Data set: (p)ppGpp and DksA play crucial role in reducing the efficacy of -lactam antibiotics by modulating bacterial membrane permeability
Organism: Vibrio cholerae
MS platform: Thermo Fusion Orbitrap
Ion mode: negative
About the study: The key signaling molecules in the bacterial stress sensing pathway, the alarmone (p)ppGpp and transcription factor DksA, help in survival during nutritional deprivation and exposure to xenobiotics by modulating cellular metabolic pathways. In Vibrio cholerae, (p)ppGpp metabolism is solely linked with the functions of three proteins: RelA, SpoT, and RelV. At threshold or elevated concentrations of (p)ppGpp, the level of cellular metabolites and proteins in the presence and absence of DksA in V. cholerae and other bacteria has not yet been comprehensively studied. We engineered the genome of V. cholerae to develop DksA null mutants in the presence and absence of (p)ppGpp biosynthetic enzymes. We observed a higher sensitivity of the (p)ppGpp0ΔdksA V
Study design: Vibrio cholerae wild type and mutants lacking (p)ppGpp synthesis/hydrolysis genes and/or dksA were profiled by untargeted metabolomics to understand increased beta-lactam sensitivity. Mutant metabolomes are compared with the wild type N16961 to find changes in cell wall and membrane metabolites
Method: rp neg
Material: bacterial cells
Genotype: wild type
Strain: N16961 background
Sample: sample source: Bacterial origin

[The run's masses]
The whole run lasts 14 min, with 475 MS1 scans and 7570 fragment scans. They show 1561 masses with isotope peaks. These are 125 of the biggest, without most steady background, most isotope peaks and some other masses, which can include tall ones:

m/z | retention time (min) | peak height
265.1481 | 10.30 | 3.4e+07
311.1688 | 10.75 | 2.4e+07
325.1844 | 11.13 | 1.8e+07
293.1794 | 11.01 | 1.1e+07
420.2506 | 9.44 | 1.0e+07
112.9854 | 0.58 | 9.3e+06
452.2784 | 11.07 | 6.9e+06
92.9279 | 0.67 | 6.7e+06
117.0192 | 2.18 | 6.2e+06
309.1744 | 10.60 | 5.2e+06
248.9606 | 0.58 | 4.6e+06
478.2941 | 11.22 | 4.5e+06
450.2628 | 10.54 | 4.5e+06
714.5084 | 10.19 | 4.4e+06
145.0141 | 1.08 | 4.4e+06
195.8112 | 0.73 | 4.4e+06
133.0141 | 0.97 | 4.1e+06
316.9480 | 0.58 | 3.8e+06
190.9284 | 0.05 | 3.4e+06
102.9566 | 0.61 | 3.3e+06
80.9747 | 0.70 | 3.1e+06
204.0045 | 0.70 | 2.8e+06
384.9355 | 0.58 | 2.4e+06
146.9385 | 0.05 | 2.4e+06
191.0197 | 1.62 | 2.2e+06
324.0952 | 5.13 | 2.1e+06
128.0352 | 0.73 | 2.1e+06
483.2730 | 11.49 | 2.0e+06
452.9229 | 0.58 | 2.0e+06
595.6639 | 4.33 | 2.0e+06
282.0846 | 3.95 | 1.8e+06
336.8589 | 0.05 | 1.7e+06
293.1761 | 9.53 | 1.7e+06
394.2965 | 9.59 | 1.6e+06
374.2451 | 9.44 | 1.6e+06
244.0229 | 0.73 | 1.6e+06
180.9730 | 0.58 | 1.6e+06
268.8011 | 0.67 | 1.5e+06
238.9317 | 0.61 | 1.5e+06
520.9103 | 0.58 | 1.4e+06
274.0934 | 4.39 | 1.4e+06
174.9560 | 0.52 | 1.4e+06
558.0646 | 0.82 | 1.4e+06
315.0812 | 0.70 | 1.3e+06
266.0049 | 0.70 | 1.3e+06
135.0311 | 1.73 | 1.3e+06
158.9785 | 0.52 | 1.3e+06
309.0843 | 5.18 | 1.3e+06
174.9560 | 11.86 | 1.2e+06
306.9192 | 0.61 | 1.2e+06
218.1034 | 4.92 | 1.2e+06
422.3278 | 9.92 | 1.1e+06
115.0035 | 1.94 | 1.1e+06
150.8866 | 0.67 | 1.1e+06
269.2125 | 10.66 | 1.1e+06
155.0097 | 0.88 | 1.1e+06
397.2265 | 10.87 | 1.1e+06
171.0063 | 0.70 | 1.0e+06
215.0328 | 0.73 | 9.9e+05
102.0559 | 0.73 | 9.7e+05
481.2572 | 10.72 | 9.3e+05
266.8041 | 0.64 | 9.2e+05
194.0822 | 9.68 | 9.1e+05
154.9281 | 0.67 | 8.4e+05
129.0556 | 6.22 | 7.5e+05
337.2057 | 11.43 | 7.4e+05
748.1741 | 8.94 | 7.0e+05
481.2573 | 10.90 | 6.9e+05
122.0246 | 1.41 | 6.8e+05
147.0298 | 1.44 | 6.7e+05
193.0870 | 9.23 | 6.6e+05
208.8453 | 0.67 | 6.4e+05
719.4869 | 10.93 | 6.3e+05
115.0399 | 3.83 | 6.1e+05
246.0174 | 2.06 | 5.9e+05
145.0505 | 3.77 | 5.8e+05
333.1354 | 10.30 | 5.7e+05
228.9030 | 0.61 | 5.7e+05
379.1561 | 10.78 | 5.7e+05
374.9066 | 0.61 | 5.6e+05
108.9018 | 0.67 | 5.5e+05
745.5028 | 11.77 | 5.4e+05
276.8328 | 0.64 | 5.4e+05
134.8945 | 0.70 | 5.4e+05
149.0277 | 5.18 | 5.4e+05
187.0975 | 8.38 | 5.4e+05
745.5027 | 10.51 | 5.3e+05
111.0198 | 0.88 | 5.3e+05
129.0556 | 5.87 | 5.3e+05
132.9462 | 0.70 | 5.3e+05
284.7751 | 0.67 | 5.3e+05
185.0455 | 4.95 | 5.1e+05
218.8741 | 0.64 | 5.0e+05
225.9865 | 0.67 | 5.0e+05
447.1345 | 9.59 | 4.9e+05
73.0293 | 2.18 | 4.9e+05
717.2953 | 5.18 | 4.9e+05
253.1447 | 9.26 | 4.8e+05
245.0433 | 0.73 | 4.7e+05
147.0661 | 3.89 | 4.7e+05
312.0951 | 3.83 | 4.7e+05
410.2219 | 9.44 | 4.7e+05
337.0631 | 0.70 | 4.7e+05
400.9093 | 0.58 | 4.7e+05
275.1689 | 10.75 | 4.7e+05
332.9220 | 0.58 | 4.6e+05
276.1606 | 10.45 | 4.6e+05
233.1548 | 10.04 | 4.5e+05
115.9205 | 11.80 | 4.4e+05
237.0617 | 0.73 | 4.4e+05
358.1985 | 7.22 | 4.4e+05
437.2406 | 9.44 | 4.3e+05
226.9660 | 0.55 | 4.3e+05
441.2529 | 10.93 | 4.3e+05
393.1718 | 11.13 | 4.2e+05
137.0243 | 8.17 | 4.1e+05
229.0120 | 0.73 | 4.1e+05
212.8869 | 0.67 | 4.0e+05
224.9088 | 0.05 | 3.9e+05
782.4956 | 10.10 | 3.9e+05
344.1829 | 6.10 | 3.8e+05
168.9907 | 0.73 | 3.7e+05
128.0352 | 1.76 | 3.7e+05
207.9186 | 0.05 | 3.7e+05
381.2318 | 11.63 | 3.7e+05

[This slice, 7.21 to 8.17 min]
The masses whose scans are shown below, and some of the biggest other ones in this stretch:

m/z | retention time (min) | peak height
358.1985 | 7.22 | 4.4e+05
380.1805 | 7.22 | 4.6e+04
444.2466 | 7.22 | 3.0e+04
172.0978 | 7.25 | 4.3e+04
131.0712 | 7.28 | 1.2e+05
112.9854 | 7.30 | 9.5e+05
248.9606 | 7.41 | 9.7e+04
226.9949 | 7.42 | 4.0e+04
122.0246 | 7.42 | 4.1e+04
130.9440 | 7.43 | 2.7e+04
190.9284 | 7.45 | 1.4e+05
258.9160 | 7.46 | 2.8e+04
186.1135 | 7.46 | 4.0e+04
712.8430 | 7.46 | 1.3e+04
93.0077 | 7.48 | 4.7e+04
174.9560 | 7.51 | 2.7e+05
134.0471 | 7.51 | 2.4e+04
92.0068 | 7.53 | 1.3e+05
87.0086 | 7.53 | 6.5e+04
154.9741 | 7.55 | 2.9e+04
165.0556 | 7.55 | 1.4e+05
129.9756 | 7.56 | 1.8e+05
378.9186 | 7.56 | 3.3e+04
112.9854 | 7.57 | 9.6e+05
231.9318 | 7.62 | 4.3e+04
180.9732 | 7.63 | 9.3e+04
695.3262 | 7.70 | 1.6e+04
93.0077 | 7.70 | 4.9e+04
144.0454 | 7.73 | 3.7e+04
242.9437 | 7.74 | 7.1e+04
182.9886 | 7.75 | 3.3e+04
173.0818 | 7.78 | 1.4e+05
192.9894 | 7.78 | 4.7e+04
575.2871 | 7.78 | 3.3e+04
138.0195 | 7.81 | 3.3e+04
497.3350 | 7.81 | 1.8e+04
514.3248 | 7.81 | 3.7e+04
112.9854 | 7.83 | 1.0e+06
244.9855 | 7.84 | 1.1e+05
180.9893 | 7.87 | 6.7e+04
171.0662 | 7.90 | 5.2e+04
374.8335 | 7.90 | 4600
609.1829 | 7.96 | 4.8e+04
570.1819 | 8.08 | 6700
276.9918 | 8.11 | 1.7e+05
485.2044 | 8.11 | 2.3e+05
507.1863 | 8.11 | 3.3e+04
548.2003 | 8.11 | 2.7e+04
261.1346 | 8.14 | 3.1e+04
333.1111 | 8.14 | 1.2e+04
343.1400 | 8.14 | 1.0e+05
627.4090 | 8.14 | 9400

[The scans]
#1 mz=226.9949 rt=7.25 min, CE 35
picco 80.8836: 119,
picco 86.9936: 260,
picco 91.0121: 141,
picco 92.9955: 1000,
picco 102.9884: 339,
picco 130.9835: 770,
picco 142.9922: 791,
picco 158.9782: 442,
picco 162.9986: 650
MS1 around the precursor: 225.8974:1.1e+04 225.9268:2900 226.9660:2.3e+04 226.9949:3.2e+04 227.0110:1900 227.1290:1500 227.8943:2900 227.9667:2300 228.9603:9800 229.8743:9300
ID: The ion is C5H2F7O2-.
Fragment ions:
  m/z 162.9986 C4HF6- (loss of CHFO2)
  m/z 142.9922 C4F5- (loss of CH2F2O2)
  m/z 92.9955 C3F3-

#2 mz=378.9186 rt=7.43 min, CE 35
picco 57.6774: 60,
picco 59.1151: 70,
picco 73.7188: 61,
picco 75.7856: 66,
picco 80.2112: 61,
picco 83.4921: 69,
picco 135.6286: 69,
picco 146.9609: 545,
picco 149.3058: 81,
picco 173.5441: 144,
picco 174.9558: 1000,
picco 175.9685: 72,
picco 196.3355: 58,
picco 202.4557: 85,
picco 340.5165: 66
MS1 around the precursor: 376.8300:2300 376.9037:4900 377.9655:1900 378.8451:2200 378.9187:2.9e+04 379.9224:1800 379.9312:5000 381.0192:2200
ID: Reads as inorganic or metal-containing ion. This scan alone may not settle the call.

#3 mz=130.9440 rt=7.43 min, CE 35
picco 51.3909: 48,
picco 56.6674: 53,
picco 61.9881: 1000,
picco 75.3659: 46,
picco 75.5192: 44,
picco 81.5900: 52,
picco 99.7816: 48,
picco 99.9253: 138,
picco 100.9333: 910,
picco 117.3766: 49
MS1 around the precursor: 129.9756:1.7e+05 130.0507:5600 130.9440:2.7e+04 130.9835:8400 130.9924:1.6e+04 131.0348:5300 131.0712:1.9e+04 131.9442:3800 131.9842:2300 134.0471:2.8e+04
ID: Reads as inorganic or metal-containing ion. The spectrum may be mixed.

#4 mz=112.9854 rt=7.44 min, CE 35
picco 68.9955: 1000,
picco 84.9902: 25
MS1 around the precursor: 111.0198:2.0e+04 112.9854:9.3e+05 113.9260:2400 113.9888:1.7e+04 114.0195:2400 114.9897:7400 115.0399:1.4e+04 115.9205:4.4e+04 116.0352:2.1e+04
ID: Likely Trifluoroacetic acid, O=C(O)C(F)(F)F (C2HF3O2, [M-H]-). Likely class: Carboxylic acids and derivatives.
Ranked candidates for C2HF3O2 [M-H]-:
  Trifluoroacetic acid, O=C(O)C(F)(F)F, p=0.81
  something else, p=0.19
Fragment ions:
  m/z 68.9955 CF3- (loss of CO2)

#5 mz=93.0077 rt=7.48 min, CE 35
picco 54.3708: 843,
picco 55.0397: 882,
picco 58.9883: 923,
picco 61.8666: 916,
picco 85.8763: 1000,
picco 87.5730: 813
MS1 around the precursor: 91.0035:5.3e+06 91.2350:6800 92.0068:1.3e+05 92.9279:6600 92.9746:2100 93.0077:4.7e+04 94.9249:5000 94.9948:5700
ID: Reads as inorganic or metal-containing ion. This scan alone may not settle the call.

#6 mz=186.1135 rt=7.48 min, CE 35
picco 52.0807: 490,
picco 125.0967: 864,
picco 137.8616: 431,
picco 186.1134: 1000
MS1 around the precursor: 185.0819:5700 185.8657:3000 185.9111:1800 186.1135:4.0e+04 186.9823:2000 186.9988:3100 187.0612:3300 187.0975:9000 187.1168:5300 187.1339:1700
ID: Ion C9H16NO3-, likely [M-H]- of C9H17NO3; structure open.

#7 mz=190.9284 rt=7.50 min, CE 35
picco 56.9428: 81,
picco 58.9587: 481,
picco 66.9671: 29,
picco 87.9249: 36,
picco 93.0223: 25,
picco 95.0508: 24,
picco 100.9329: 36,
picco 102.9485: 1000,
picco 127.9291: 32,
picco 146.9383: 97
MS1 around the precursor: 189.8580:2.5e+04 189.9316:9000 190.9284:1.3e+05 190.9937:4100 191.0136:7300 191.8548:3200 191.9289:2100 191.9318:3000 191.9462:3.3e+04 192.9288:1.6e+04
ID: Reads as inorganic or metal-containing ion.

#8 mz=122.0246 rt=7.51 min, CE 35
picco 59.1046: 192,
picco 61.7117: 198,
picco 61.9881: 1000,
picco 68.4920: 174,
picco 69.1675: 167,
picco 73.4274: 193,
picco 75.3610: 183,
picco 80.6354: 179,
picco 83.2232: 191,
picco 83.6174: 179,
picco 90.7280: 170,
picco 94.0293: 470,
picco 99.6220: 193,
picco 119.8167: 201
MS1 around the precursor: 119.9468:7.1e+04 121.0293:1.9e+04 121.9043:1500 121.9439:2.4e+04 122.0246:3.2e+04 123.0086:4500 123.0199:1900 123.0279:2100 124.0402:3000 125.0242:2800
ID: Ion formula probably C6H4NO2-. Some main peaks are unassigned, so the spectrum may be mixed.

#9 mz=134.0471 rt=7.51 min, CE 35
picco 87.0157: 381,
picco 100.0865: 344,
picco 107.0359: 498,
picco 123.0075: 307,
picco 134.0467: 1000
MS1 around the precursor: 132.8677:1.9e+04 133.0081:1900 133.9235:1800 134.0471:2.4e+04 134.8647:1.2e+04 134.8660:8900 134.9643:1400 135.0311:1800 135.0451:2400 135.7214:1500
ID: Ion formula probably C5H4N5-.

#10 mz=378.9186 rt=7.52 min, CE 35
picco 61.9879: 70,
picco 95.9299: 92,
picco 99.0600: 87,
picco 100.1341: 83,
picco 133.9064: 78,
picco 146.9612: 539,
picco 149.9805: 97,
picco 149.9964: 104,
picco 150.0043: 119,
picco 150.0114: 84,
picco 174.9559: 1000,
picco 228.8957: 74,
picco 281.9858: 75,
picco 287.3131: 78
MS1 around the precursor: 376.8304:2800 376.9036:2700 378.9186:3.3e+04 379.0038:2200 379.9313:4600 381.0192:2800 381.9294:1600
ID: Reads as inorganic or metal-containing ion.

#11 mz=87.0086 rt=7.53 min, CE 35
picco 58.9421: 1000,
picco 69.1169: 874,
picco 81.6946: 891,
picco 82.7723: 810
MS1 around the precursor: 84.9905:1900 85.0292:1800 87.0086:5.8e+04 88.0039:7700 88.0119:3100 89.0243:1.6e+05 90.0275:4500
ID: The ion is C3H3O3-. Possibly formed in the source. Some main peaks are unassigned, so the spectrum may be mixed.

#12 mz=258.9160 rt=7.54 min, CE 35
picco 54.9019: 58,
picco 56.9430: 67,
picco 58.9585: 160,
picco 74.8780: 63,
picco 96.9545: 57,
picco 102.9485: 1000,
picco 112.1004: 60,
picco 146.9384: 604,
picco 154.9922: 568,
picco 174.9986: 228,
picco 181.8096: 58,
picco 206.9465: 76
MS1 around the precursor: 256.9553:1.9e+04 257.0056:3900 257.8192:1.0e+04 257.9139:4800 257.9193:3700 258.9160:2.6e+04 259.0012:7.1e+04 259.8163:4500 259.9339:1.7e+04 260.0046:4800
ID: Reads as inorganic or metal-containing ion. The spectrum may be mixed.

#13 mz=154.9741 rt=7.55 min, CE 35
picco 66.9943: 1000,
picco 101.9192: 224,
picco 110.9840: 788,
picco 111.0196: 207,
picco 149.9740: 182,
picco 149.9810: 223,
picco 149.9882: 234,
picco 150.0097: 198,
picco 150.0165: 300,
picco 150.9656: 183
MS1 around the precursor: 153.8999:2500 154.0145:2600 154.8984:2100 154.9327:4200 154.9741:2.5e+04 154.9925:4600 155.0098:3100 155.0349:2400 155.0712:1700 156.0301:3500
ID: Losses from the precursor: CO2 to 110.9840.

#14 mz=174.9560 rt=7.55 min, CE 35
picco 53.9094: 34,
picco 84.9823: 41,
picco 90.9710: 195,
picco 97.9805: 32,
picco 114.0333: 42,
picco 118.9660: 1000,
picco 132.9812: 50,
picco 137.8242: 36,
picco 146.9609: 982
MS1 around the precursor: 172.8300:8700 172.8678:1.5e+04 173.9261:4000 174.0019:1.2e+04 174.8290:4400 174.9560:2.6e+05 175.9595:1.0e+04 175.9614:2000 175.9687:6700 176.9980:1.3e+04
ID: Reads as calcium adduct ion (CaC3H3O6-).

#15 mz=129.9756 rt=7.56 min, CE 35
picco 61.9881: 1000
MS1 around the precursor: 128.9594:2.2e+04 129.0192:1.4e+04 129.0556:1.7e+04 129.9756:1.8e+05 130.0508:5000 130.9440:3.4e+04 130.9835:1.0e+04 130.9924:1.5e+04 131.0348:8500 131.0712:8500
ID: Reads as inorganic or metal-containing ion. This scan alone may not settle the call.

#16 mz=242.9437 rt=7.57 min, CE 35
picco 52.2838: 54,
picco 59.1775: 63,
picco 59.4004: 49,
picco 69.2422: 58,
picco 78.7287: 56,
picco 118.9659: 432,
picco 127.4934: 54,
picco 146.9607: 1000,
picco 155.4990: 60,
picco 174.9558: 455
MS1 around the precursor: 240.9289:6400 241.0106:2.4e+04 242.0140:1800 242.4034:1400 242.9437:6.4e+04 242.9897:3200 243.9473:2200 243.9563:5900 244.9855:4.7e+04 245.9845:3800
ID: Reads as inorganic or metal-containing ion. This scan alone may not settle the call.

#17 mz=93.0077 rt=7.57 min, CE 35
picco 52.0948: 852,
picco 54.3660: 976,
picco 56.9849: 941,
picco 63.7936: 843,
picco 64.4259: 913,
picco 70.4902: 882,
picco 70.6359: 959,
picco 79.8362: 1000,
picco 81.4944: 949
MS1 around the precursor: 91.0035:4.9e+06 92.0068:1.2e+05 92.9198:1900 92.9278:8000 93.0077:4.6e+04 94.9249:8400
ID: Reads as inorganic or metal-containing ion. This scan alone may not settle the call.

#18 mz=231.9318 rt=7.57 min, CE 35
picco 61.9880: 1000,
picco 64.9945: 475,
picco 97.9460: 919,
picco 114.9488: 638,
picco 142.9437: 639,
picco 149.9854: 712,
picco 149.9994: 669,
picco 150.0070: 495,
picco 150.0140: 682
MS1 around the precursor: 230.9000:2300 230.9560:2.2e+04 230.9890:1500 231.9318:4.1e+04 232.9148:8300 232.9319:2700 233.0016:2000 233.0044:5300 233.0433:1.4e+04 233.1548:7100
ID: Reads as inorganic or metal-containing ion. This scan alone may not settle the call.

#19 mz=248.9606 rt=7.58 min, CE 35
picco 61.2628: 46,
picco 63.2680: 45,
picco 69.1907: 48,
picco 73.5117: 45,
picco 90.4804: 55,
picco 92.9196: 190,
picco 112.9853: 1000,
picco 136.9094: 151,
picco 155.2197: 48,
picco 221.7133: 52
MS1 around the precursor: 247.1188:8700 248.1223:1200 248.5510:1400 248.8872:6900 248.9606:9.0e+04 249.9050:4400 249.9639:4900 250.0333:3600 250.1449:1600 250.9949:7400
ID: Reads as inorganic or metal-containing ion. This scan alone may not settle the call.

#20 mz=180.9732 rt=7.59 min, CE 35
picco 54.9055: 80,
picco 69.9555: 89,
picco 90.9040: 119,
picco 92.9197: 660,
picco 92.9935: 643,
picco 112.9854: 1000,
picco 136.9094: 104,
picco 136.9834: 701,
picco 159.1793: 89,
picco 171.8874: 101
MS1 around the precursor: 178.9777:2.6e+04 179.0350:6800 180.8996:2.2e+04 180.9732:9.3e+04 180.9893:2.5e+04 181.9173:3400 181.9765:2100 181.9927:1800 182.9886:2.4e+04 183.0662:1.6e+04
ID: Likely Trifluoroacetic acid, O=C(O)C(F)(F)F (C2HF3O2, [M-H+HCOONa]-). Likely class: Carboxylic acids and derivatives. This ion alone may not settle the call.
Fragment ions:
  m/z 136.9834 C2HF3NaO2- (loss of CO2)
  m/z 112.9854 C2F3O2- (loss of CHNaO2)

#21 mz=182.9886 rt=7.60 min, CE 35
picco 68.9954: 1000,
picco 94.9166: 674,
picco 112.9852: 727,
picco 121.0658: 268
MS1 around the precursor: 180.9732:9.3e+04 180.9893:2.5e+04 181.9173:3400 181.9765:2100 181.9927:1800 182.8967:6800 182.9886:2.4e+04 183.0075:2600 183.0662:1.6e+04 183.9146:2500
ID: The ion is C3HF6O2-.
Fragment ions:
  m/z 112.9852 C2F3O2- (loss of CHF3)
  m/z 68.9954 CF3-

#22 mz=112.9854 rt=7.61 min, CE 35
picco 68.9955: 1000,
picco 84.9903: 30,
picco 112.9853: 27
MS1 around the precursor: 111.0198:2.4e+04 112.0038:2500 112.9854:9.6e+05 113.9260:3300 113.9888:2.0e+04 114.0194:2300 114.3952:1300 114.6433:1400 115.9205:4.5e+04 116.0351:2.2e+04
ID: The ion is C2F3O2-. Likely class: Carboxylic acids and derivatives. Possibly formed in the source.
Fragment ions:
  m/z 112.9853 C2F3O2- precursor
  m/z 68.9955 CF3- (loss of CO2)

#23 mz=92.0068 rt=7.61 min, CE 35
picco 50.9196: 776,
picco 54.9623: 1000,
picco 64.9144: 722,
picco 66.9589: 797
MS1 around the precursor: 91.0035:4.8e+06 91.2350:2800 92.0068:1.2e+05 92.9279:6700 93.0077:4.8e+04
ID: Reads as inorganic or metal-containing ion.

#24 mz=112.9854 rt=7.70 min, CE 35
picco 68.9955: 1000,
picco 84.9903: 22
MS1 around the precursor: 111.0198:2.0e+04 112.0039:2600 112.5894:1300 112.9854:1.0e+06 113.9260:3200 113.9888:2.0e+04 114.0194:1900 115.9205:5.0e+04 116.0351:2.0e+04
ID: The ion is C2F3O2-. Likely class: Carboxylic acids and derivatives. Possibly formed in the source.
Fragment ions:
  m/z 68.9955 CF3- (loss of CO2)

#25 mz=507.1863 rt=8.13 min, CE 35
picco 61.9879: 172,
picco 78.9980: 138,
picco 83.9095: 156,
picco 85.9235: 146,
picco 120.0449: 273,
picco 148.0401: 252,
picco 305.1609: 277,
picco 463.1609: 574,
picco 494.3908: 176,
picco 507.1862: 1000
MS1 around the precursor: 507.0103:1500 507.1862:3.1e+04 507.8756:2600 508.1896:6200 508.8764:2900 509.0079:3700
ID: The ion is C24H28N4NaO7-. This ion alone may not settle the call.

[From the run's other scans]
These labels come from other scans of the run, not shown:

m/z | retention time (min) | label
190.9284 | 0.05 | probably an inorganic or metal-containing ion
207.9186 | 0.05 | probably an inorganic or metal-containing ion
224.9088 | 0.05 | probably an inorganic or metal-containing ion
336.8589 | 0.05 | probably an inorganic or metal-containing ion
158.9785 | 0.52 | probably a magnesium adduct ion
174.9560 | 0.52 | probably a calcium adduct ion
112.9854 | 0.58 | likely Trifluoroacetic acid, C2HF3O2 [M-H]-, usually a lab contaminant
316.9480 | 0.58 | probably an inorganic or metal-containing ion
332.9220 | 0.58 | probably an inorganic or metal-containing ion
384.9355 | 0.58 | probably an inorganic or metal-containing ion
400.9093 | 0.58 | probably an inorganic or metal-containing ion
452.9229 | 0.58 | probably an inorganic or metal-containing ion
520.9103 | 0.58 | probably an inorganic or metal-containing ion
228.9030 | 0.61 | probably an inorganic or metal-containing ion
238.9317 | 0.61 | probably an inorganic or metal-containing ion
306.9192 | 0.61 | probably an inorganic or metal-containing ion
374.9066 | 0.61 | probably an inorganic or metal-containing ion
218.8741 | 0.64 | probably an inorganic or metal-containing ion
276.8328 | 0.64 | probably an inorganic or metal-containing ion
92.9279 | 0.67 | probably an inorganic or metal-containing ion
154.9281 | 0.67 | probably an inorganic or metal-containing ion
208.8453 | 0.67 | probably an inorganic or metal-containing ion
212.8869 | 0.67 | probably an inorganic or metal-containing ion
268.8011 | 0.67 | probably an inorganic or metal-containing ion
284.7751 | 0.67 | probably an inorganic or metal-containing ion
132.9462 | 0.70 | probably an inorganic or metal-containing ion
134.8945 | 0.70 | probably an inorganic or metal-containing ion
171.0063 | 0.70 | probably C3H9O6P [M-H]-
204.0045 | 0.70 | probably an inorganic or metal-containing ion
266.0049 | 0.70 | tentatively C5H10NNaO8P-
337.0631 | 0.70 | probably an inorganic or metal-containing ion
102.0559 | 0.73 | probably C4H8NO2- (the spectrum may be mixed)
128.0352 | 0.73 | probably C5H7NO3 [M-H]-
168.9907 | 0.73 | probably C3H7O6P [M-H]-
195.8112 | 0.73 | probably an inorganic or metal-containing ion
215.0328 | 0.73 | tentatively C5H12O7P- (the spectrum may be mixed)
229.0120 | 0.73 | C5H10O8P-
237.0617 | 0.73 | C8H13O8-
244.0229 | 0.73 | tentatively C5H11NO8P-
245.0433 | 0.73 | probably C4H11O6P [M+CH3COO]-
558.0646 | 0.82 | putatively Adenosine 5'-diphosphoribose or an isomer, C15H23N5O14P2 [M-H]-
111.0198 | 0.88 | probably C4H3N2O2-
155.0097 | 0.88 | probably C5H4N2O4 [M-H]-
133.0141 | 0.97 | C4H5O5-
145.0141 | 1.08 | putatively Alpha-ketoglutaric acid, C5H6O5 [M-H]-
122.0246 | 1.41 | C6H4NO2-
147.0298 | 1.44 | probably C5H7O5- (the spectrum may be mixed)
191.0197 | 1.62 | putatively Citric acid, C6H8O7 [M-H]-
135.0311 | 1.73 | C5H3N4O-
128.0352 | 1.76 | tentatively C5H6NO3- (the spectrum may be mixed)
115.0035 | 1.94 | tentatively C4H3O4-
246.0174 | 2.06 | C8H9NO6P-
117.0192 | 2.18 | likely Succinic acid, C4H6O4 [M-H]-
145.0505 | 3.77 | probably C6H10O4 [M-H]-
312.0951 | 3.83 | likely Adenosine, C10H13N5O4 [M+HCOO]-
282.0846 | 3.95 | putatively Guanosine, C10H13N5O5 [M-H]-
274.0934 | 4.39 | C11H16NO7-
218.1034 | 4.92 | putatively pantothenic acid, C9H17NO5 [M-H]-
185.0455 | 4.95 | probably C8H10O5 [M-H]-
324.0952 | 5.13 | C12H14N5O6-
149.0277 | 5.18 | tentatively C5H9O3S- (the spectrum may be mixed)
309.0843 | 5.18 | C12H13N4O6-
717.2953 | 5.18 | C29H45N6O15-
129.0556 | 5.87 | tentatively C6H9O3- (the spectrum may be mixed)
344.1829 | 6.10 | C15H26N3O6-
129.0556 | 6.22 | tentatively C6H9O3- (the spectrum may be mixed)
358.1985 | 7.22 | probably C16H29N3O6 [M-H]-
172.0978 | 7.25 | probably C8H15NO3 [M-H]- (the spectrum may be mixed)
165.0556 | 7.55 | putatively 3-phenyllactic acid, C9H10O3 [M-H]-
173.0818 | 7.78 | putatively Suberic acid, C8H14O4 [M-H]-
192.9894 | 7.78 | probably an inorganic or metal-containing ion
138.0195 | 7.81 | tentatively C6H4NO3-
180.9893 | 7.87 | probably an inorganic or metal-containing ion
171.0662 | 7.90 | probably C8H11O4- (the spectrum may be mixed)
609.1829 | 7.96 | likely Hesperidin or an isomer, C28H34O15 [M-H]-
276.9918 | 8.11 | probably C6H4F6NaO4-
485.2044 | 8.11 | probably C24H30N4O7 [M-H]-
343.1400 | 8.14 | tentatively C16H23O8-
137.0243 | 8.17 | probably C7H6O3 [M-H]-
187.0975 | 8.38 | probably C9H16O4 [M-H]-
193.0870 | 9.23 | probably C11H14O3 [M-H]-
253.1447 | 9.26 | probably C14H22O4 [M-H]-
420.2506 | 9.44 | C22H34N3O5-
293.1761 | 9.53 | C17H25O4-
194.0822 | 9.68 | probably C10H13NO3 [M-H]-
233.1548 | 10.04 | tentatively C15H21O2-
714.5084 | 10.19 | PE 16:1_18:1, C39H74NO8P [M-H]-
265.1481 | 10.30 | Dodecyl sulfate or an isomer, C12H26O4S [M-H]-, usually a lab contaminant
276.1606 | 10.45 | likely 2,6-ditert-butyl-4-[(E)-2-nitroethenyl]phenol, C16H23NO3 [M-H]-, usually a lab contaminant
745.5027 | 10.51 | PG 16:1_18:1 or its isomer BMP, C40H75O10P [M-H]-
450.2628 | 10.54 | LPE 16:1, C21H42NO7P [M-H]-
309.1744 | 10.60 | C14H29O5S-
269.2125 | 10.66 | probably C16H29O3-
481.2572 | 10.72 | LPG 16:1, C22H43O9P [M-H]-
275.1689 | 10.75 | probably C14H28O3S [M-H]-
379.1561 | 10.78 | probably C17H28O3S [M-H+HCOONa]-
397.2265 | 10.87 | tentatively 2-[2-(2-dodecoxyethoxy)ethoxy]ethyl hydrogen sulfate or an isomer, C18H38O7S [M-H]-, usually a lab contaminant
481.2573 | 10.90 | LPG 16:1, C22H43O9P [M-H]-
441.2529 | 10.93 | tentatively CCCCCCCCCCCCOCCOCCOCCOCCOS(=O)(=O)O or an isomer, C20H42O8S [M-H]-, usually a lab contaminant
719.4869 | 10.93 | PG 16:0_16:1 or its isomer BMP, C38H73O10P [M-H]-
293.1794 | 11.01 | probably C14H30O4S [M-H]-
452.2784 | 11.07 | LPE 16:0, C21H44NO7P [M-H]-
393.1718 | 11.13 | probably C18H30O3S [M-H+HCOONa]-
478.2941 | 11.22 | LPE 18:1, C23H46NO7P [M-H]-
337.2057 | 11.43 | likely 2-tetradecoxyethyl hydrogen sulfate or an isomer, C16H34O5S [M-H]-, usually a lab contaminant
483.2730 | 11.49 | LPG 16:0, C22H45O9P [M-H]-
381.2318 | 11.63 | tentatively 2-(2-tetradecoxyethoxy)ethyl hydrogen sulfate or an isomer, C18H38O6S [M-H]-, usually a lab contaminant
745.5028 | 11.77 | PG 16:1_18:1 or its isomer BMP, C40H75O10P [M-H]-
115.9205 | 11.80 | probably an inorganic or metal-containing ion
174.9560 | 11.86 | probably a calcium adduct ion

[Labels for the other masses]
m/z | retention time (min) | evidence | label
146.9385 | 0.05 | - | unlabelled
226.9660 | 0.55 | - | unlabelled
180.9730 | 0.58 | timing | probably [M-H+HCOONa]- of the molecule that gives 112.9854 (likely Trifluoroacetic acid), usually a lab contaminant
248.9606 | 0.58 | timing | probably [2M+Na-2H]- of the molecule that gives 112.9854 (likely Trifluoroacetic acid), usually a lab contaminant
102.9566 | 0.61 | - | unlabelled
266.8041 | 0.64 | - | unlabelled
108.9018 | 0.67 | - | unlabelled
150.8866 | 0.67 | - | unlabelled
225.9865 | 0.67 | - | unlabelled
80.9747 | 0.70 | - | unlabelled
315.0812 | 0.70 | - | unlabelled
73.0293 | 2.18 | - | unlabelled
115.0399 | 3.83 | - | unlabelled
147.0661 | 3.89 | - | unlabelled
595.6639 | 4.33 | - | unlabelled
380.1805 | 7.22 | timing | probably [M+Na-2H]- of the molecule that gives 358.1985 (C16H29N3O6)
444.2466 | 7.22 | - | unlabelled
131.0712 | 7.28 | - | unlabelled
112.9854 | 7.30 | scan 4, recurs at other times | likely Trifluoroacetic acid, C2HF3O2 [M-H]-, usually a lab contaminant (perhaps background, or a peak's tail)
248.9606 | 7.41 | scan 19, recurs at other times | probably an inorganic or metal-containing ion (perhaps background, or a peak's tail)
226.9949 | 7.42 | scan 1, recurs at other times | C5H2F7O2- (perhaps background, or a peak's tail)
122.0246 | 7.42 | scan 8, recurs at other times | tentatively C6H4NO2- (the spectrum may be mixed) (perhaps background, or a peak's tail)
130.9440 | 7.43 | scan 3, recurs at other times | probably an inorganic or metal-containing ion (perhaps background, or a peak's tail)
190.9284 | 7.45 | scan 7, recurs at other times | probably an inorganic or metal-containing ion (perhaps background, or a peak's tail)
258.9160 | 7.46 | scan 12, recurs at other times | probably an inorganic or metal-containing ion (perhaps background, or a peak's tail)
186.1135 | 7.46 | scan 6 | probably C9H17NO3 [M-H]-
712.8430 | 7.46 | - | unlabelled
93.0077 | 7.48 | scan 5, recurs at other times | probably an inorganic or metal-containing ion (perhaps background, or a peak's tail)
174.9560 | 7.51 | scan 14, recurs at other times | probably a calcium adduct ion (perhaps background, or a peak's tail)
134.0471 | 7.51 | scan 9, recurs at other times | tentatively C5H4N5- (perhaps background, or a peak's tail)
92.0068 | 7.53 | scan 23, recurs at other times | probably an inorganic or metal-containing ion (perhaps background, or a peak's tail)
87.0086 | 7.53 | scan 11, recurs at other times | probably C3H3O3- (the spectrum may be mixed) (perhaps background, or a peak's tail)
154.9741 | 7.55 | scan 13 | unlabelled
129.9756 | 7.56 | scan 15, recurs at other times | probably an inorganic or metal-containing ion (perhaps background, or a peak's tail)
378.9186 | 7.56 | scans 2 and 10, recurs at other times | probably an inorganic or metal-containing ion (perhaps background, or a peak's tail)
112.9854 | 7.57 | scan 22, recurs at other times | C2F3O2- (perhaps background, or a peak's tail)
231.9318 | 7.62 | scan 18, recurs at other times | probably an inorganic or metal-containing ion (perhaps background, or a peak's tail)
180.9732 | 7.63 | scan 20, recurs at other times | likely Trifluoroacetic acid, C2HF3O2 [M-H+HCOONa]-, usually a lab contaminant (perhaps background, or a peak's tail)
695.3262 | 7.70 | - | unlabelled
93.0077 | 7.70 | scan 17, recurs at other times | probably an inorganic or metal-containing ion (perhaps background, or a peak's tail)
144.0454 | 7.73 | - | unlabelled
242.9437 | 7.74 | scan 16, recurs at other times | probably an inorganic or metal-containing ion (perhaps background, or a peak's tail)
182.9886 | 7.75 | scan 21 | C3HF6O2-
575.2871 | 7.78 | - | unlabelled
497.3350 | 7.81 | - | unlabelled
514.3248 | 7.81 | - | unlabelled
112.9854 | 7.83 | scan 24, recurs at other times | C2F3O2- (perhaps background, or a peak's tail)
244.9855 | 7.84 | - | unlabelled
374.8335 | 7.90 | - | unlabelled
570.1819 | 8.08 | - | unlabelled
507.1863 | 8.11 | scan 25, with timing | probably [M+Na-2H]- of the molecule that gives 485.2044 (C24H30N4O7)
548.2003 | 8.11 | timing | probably [M+NO3]- of the molecule that gives 485.2044 (C24H30N4O7)
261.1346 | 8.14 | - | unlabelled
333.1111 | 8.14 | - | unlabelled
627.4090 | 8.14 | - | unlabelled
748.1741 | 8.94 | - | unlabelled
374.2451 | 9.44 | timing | probably [M-H]- of the molecule that gives 420.2506 (C21H33N3O3)
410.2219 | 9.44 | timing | probably [M+Cl]- of the molecule that gives 420.2506 (C21H33N3O3)
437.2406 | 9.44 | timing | probably [M+NO3]- of the molecule that gives 420.2506 (C21H33N3O3)
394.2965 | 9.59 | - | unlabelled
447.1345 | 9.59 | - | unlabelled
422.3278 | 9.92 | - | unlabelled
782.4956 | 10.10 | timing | probably [M-H+HCOONa]- of the molecule that gives 714.5084 (PE 16:1_18:1)
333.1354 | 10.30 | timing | probably [M-H+HCOONa]- of the molecule that gives 265.1481 (Dodecyl sulfate or an isomer), usually a lab contaminant
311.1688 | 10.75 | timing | probably [M-H]- of the molecule that gives 379.1561 (C17H28O3S)
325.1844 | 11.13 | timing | probably [M-H]- of the molecule that gives 393.1718 (C18H30O3S)

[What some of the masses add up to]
- At 0.58 min, 3 masses probably come from one molecule, likely Trifluoroacetic acid (C2HF3O2), usually a lab contaminant: 112.9854 [M-H]-, 180.9730 [M-H+HCOONa]- and 248.9606 [2M+Na-2H]-.
- At 7.22 min, 2 masses probably come from one molecule, C16H29N3O6: 358.1985 [M-H]- and 380.1805 [M+Na-2H]-.
- At 8.11 min, 3 masses probably come from one molecule, C24H30N4O7: 485.2044 [M-H]-, 548.2003 [M+NO3]- and 507.1863 [M+Na-2H]-.
- At 9.44 min, 4 masses probably come from one molecule, C21H33N3O3: 420.2506 [M+HCOO]-, 374.2451 [M-H]-, 410.2219 [M+Cl]- and 437.2406 [M+NO3]-.
- At 10.19 min, 2 masses probably come from one molecule, PE 16:1_18:1 (C39H74NO8P): 714.5084 [M-H]- and 782.4956 [M-H+HCOONa]-.
- At 10.30 min, 2 masses probably come from one molecule, Dodecyl sulfate or an isomer (C12H26O4S), usually a lab contaminant: 265.1481 [M-H]- and 333.1354 [M-H+HCOONa]-.
- At 10.78 min, 2 masses probably come from one molecule, C17H28O3S: 379.1561 [M-H+HCOONa]- and 311.1688 [M-H]-.
- At 11.13 min, 2 masses probably come from one molecule, C18H30O3S: 393.1718 [M-H+HCOONa]- and 325.1844 [M-H]-.